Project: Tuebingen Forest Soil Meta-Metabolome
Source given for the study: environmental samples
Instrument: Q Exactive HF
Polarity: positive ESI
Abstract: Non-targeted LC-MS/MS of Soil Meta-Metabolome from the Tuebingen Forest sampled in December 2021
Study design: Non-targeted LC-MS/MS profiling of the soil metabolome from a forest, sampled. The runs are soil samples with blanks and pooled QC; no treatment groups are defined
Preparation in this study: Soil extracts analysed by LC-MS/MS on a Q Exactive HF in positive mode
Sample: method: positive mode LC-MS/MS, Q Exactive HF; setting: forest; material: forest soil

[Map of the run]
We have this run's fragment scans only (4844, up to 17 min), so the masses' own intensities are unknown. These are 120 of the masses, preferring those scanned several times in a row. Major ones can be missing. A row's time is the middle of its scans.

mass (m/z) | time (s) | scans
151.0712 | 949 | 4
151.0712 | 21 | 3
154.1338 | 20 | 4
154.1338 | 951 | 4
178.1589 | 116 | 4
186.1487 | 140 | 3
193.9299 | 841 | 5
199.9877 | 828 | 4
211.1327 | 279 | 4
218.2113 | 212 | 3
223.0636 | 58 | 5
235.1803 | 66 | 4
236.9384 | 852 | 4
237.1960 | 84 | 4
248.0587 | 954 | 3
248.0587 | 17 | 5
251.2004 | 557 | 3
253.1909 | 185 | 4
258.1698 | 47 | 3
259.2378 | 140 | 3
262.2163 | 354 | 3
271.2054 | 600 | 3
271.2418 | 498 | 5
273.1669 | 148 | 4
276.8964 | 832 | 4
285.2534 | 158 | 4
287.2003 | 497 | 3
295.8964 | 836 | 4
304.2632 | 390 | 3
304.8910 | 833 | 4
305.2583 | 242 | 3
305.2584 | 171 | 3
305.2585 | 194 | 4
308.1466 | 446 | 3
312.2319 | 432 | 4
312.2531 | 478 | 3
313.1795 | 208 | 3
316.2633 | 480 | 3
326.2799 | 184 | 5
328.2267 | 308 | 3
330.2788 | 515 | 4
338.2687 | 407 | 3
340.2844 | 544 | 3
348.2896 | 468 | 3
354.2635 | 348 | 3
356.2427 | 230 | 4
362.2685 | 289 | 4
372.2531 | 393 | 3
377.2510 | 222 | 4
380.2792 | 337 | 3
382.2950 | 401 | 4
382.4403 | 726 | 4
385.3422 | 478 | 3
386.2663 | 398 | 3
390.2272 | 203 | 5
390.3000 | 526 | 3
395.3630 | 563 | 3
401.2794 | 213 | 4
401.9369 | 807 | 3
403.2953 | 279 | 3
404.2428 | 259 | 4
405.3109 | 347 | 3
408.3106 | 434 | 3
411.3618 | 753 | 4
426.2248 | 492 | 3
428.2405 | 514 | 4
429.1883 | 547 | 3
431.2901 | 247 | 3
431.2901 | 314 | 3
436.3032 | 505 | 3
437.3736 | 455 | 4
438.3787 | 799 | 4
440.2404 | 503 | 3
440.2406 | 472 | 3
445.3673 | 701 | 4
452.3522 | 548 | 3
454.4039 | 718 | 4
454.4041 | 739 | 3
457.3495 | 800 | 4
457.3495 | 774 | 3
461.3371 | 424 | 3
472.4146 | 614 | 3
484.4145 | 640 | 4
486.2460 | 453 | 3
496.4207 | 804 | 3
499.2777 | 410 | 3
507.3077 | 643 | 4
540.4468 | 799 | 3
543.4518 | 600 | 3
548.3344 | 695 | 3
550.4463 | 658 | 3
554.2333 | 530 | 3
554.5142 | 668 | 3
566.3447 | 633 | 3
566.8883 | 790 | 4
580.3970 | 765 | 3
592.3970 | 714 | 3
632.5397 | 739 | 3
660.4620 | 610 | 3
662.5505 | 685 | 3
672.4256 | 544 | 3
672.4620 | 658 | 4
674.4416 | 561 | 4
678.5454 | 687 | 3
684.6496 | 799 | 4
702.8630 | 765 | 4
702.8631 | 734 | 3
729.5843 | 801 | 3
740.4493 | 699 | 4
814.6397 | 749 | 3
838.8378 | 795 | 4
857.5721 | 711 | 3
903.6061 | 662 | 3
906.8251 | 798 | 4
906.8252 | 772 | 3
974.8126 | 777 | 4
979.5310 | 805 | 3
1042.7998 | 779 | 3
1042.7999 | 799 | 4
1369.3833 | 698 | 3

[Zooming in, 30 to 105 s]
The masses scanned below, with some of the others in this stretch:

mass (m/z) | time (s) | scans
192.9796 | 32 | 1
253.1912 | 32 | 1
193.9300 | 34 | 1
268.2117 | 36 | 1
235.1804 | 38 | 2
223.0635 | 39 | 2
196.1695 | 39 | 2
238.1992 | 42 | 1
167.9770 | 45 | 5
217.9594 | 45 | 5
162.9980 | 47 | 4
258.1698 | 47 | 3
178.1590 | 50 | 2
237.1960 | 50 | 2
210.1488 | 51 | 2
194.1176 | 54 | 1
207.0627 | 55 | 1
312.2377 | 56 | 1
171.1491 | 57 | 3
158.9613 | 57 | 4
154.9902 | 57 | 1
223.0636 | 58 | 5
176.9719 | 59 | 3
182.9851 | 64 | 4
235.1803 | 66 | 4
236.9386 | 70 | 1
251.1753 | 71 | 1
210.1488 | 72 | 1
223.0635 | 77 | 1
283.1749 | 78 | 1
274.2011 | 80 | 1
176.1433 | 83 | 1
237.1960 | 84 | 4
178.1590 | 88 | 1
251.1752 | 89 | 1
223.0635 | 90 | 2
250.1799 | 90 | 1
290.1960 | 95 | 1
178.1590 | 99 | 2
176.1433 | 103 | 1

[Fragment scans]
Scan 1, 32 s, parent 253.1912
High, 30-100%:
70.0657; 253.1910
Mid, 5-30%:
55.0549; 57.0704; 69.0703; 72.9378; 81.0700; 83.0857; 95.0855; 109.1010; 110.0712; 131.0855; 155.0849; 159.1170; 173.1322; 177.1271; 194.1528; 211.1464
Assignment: Best ion formula, uncertain: C14H25N2O2+. Another ion of the same compound would help confirm this. Estimated probability 0.70.
Fragment ions:
  m/z 55.0549 C4H7+
  m/z 57.0704 C4H9+
  m/z 69.0703 C5H9+
  m/z 70.0657 C4H8N+
  m/z 81.0700 C6H9+
  m/z 83.0857 C6H11+
  m/z 95.0855 C7H11+
  m/z 109.1010 C8H13+
  m/z 177.1271 C12H17O+ loss of C2H8N2O
  m/z 253.1910 precursor

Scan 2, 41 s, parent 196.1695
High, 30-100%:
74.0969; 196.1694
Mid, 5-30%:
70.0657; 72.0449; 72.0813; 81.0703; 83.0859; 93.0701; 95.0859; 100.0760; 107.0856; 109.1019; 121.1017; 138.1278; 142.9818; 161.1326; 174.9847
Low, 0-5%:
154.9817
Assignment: Ion formula C12H22NO+; adduct and structure open. Estimated probability 0.97.
Fragment ions:
  m/z 70.0657 C4H8N+
  m/z 72.0449 C3H6NO+
  m/z 72.0813 C4H10N+
  m/z 74.0969 C4H12N+
  m/z 81.0703 C6H9+
  m/z 83.0859 C6H11+
  m/z 93.0701 C7H9+
  m/z 95.0859 C7H11+
  m/z 100.0760 C5H10NO+ loss of C7H12
  m/z 107.0856 C8H11+ loss of C4H11NO
  m/z 109.1019 C8H13+ loss of C4H9NO
  m/z 138.1278 C9H16N+ loss of C3H6O
  m/z 161.1326 C12H17+ loss of H2O + NH3
  m/z 196.1694 precursor

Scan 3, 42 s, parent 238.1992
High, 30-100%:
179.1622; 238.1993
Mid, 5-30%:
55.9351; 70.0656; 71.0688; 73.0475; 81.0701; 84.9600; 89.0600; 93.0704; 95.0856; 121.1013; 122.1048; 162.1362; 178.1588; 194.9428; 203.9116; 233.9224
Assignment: Ion formula C14H25N2O+; adduct and structure open. The selected precursor is its M+1 isotope peak.

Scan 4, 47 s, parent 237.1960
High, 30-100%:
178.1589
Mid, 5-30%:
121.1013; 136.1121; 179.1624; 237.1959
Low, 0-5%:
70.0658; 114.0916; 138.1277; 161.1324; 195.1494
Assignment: Likely formula C14H24N2O ([M+H]+, ion C14H25N2O+). Estimated probability 0.87.
Structure candidates for C14H24N2O [M+H]+, most likely first:
  CC(=O)NC1(C)CCC2CC1C(C)=NC2(C)C, p=11%
  other, p=89%
Fragment ions:
  m/z 136.1121 C9H14N+
  m/z 178.1589 C12H20N+ loss of C2H5NO
  m/z 237.1959 precursor

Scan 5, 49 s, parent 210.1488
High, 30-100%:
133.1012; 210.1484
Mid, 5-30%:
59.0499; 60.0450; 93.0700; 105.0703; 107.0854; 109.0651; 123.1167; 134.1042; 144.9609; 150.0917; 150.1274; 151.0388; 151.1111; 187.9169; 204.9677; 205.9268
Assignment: Ion formula C12H20NO2+; adduct and structure open. Estimated probability 1.00.
Fragment ions:
  m/z 59.0499 C3H7O+
  m/z 60.0450 C2H6NO+
  m/z 93.0700 C7H9+
  m/z 105.0703 C8H9+
  m/z 107.0854 C8H11+
  m/z 109.0651 C7H9O+
  m/z 150.0917 C9H12NO+ loss of C3H8O
  m/z 150.1274 C10H16N+ loss of C2H4O2
  m/z 151.1111 C10H15O+ loss of C2H5NO
  m/z 210.1484 precursor

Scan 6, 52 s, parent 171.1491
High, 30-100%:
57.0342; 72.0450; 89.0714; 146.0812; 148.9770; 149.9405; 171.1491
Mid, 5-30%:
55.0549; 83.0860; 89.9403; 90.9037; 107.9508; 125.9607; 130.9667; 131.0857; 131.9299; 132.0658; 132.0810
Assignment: Likely formula C9H18N2O ([M+H]+, ion C9H19N2O+).

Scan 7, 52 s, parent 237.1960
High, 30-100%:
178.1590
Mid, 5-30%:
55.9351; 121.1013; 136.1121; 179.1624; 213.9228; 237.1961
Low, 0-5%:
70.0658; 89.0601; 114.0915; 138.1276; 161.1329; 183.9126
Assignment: Likely formula C14H24N2O ([M+H]+, ion C14H25N2O+). Estimated probability 0.86.
Structure candidates for C14H24N2O [M+H]+, most likely first:
  CC(=O)NC1(C)CCC2CC1C(C)=NC2(C)C, p=10%
  other, p=90%
Fragment ions:
  m/z 136.1121 C9H14N+
  m/z 178.1590 C12H20N+ loss of C2H5NO
  m/z 237.1961 precursor

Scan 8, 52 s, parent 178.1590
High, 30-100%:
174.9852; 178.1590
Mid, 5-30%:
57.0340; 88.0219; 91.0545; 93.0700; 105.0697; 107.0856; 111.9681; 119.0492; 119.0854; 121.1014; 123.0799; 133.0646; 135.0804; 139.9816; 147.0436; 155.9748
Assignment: Best ion formula, uncertain: C12H20N+.

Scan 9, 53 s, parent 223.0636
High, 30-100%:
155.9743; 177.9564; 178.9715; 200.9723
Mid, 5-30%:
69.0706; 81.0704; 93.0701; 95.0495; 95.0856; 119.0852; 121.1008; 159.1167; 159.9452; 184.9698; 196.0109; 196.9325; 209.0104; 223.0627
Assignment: Reads as inorganic or metal-containing ion. This scan alone may not settle the call. Estimated probability 0.78.

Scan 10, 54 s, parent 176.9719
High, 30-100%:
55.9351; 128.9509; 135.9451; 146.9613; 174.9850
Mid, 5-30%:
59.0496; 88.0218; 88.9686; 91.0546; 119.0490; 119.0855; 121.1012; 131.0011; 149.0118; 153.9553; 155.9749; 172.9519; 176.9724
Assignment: Probably not a sample metabolite as such: iron adduct ion, FeC4H6N2ONa+. Estimated probability 0.95.

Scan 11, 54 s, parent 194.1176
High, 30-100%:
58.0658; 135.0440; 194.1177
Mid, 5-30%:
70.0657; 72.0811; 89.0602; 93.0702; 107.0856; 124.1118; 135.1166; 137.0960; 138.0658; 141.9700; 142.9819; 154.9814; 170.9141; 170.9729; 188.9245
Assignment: Likely formula C11H15NO2 ([M+H]+, ion C11H16NO2+). Estimated probability 0.80.
Fragment ions:
  m/z 58.0658 C3H8N+
  m/z 70.0657 C4H8N+
  m/z 72.0811 C4H10N+
  m/z 93.0702 C7H9+
  m/z 107.0856 C8H11+ loss of C3H5NO2
  m/z 124.1118 C8H14N+ loss of C3H2O2
  m/z 135.0440 C8H7O2+ loss of C3H9N
  m/z 137.0960 C9H13O+ loss of C2H3NO
  m/z 194.1177 precursor

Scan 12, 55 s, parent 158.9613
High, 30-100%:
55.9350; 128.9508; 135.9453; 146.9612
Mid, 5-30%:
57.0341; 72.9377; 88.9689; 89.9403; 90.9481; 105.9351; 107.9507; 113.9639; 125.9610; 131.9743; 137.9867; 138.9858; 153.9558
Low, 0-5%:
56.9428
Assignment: Reads as salt cluster ion. Estimated probability 0.80.

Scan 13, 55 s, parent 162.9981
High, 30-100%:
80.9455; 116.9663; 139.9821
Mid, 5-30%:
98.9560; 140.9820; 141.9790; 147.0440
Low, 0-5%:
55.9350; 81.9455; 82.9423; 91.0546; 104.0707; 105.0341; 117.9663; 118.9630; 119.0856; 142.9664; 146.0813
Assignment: Reads as inorganic or metal-containing ion. Estimated probability 0.80.

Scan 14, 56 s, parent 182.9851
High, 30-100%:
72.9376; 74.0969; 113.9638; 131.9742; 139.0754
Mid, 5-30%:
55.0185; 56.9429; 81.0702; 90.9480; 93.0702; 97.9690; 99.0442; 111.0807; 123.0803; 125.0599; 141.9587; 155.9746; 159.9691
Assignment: Reads as inorganic or metal-containing ion. Estimated probability 0.80.

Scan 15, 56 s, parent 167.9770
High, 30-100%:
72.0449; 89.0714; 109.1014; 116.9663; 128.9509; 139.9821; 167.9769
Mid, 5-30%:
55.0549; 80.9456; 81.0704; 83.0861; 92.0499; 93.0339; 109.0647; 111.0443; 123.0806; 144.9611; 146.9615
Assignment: Mass differences fit CO to 139.9821.

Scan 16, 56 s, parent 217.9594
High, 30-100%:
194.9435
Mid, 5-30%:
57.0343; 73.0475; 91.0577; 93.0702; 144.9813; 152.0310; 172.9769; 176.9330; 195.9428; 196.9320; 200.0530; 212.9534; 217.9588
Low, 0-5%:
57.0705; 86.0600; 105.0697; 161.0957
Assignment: Reads as inorganic or metal-containing ion. This scan alone may not settle the call. Estimated probability 0.78.

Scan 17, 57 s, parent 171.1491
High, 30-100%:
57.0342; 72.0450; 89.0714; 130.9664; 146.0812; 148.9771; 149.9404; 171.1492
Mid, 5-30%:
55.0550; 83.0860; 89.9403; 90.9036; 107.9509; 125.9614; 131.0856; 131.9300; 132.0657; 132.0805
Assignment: Likely formula C9H18N2O ([M+H]+, ion C9H19N2O+).

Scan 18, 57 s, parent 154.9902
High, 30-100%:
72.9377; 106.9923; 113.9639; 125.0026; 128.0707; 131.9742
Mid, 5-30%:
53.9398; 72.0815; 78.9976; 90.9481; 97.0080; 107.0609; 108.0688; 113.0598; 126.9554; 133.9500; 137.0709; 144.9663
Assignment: Probably not a sample metabolite as such: iron adduct ion, FeC4H7N2O+. Estimated probability 0.90.

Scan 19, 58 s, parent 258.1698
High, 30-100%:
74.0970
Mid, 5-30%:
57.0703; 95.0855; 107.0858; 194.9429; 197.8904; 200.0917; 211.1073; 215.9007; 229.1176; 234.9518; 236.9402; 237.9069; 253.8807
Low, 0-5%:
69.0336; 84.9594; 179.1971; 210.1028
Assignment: Best ion formula, uncertain: C13H24NO4+. This scan alone may not settle the call. Estimated probability 0.82.
Fragment ions:
  m/z 57.0703 C4H9+
  m/z 69.0336 C4H5O+
  m/z 74.0970 C4H12N+
  m/z 95.0855 C7H11+
  m/z 107.0858 C8H11+
  m/z 200.0917 C9H14NO4+ loss of C4H10

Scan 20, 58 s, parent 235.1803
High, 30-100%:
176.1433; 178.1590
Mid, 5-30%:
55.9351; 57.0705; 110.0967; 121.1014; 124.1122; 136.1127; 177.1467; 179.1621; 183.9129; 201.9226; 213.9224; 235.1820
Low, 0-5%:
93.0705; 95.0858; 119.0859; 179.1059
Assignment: Best ion formula, uncertain: C14H23N2O+. Estimated probability 0.82.
Fragment ions:
  m/z 57.0705 C4H9+
  m/z 110.0967 C7H12N+
  m/z 119.0859 C9H11+
  m/z 124.1122 C8H14N+
  m/z 136.1127 C9H14N+ loss of C5H9NO
  m/z 176.1433 C12H18N+ loss of C2H5NO
  m/z 178.1590 C12H20N+ loss of C2H3NO
  m/z 235.1820 precursor

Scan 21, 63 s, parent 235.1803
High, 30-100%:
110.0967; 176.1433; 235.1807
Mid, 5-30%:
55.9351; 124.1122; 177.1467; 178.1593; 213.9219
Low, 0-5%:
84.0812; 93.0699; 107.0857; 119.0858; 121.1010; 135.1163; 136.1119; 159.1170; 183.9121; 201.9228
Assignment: Best ion formula, uncertain: C14H23N2O+. Estimated probability 0.82.
Fragment ions:
  m/z 84.0812 C5H10N+
  m/z 107.0857 C8H11+
  m/z 110.0967 C7H12N+
  m/z 124.1122 C8H14N+
  m/z 176.1433 C12H18N+ loss of C2H5NO
  m/z 178.1593 C12H20N+ loss of C2H3NO
  m/z 235.1807 precursor

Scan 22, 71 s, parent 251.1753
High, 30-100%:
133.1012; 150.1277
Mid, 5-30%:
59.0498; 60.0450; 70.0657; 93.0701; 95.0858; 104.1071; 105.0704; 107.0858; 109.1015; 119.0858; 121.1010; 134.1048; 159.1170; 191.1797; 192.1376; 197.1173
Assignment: Likely formula C14H22N2O2 ([M+H]+, ion C14H23N2O2+). Estimated probability 0.79.
Structure candidates for C14H22N2O2 [M+H]+, most likely first:
  N-(6-acetamidocyclodeca-3,8-dien-1-yl)acetamide, CC(=O)NC1CC=CCC(NC(C)=O)CC=CC1, p=6%
  N-(3-acetamido-1-adamantyl)acetamide, CC(=O)NC12CC3CC(C1)CC(NC(C)=O)(C3)C2, p=5%
  other, p=89%
Fragment ions:
  m/z 59.0498 C3H7O+
  m/z 60.0450 C2H6NO+
  m/z 70.0657 C4H8N+
  m/z 93.0701 C7H9+
  m/z 95.0858 C7H11+
  m/z 104.1071 C5H14NO+
  m/z 105.0704 C8H9+
  m/z 107.0858 C8H11+
  m/z 109.1015 C8H13+
  m/z 119.0858 C9H11+
  m/z 150.1277 C10H16N+
  m/z 192.1376 C12H18NO+ loss of C2H5NO

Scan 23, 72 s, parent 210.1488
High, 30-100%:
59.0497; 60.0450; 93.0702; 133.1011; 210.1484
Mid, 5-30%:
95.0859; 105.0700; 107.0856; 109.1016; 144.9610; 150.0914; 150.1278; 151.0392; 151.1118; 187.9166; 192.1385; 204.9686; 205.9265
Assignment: Ion formula C12H20NO2+; adduct and structure open. Estimated probability 1.00.
Fragment ions:
  m/z 59.0497 C3H7O+
  m/z 60.0450 C2H6NO+
  m/z 93.0702 C7H9+
  m/z 95.0859 C7H11+
  m/z 105.0700 C8H9+
  m/z 107.0856 C8H11+
  m/z 109.1016 C8H13+
  m/z 150.0914 C9H12NO+ loss of C3H8O
  m/z 150.1278 C10H16N+ loss of C2H4O2
  m/z 151.1118 C10H15O+ loss of C2H5NO
  m/z 192.1385 C12H18NO+ loss of H2O
  m/z 210.1484 precursor

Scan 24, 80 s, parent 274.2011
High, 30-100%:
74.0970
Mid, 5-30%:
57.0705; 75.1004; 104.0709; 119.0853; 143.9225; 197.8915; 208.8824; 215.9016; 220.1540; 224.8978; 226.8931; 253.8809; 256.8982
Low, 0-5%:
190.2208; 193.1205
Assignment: Ion formula C14H28NO4+; adduct and structure open. Estimated probability 0.95.
Fragment ions:
  m/z 57.0705 C4H9+
  m/z 119.0853 C9H11+
  m/z 220.1540 C10H22NO4+ loss of C4H6

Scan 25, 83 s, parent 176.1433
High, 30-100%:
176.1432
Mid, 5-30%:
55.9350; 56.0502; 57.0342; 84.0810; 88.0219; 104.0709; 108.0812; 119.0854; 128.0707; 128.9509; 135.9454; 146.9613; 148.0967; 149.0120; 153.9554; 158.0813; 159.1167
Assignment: Ion formula C12H18N+; adduct and structure open. This scan alone may not settle the call.

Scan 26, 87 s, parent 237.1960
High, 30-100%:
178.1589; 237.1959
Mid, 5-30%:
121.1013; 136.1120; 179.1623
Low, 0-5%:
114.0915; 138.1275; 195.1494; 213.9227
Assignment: Likely formula C14H24N2O ([M+H]+, ion C14H25N2O+). Estimated probability 0.87.
Structure candidates for C14H24N2O [M+H]+, most likely first:
  CC(=O)NC1(C)CCC2CC1C(C)=NC2(C)C, p=11%
  other, p=89%
Fragment ions:
  m/z 136.1120 C9H14N+
  m/z 178.1589 C12H20N+ loss of C2H5NO
  m/z 237.1959 precursor

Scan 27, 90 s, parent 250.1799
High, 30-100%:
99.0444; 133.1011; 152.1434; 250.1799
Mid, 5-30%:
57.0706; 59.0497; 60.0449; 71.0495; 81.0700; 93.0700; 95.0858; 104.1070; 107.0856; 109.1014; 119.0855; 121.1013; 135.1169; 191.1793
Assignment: Ion formula C15H24NO2+; adduct and structure open. Estimated probability 0.98.
Fragment ions:
  m/z 57.0706 C4H9+
  m/z 59.0497 C3H7O+
  m/z 60.0449 C2H6NO+
  m/z 71.0495 C4H7O+
  m/z 81.0700 C6H9+
  m/z 93.0700 C7H9+
  m/z 95.0858 C7H11+
  m/z 99.0444 C5H7O2+
  m/z 104.1070 C5H14NO+
  m/z 107.0856 C8H11+
  m/z 109.1014 C8H13+
  m/z 119.0855 C9H11+
  m/z 152.1434 C10H18N+ loss of C5H6O2
  m/z 191.1793 C14H23+ loss of CHNO2
  m/z 250.1799 precursor

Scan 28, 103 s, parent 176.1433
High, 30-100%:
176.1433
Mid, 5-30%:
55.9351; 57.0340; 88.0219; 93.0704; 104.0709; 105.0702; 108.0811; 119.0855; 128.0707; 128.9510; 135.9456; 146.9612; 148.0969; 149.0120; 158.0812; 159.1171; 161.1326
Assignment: Ion formula C12H18N+; adduct and structure open. This scan alone may not settle the call.

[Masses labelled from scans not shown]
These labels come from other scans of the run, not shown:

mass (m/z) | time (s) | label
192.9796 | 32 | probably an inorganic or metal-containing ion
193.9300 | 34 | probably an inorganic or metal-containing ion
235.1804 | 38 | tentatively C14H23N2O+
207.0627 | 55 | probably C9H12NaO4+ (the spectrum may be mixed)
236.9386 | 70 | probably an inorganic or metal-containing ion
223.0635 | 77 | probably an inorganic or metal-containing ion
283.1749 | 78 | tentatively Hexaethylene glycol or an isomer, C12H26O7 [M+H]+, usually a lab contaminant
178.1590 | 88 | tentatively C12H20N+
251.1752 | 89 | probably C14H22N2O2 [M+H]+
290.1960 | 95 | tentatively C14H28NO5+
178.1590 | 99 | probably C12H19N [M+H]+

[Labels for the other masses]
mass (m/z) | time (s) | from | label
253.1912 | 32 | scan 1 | tentatively C14H25N2O2+
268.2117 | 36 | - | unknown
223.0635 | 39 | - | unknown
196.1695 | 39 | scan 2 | C12H22NO+
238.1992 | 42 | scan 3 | perhaps an isotope peak of C14H25N2O+
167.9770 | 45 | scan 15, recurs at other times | unknown (perhaps background, or a peak's tail)
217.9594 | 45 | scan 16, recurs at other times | probably an inorganic or metal-containing ion (perhaps background, or a peak's tail)
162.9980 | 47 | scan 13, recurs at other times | probably an inorganic or metal-containing ion (perhaps background, or a peak's tail)
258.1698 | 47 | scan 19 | tentatively C13H24NO4+
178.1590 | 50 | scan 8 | tentatively C12H20N+
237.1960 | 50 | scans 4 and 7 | probably C14H24N2O [M+H]+
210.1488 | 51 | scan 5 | C12H20NO2+
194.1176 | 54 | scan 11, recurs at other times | probably C11H15NO2 [M+H]+ (perhaps background, or a peak's tail)
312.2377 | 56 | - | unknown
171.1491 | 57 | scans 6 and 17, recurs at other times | probably C9H18N2O [M+H]+ (perhaps background, or a peak's tail)
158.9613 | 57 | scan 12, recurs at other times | probably a salt cluster ion (perhaps background, or a peak's tail)
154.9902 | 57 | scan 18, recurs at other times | probably an iron adduct ion (perhaps background, or a peak's tail)
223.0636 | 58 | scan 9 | probably an inorganic or metal-containing ion
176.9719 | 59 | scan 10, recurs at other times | probably an iron adduct ion (perhaps background, or a peak's tail)
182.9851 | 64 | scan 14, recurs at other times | probably an inorganic or metal-containing ion (perhaps background, or a peak's tail)
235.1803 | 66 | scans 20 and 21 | tentatively C14H23N2O+
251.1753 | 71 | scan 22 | probably C14H22N2O2 [M+H]+
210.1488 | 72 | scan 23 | C12H20NO2+
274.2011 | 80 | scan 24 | C14H28NO4+
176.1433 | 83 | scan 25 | probably C12H18N+
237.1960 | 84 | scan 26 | probably C14H24N2O [M+H]+
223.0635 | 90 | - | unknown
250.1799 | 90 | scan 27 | C15H24NO2+
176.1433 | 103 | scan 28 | probably C12H18N+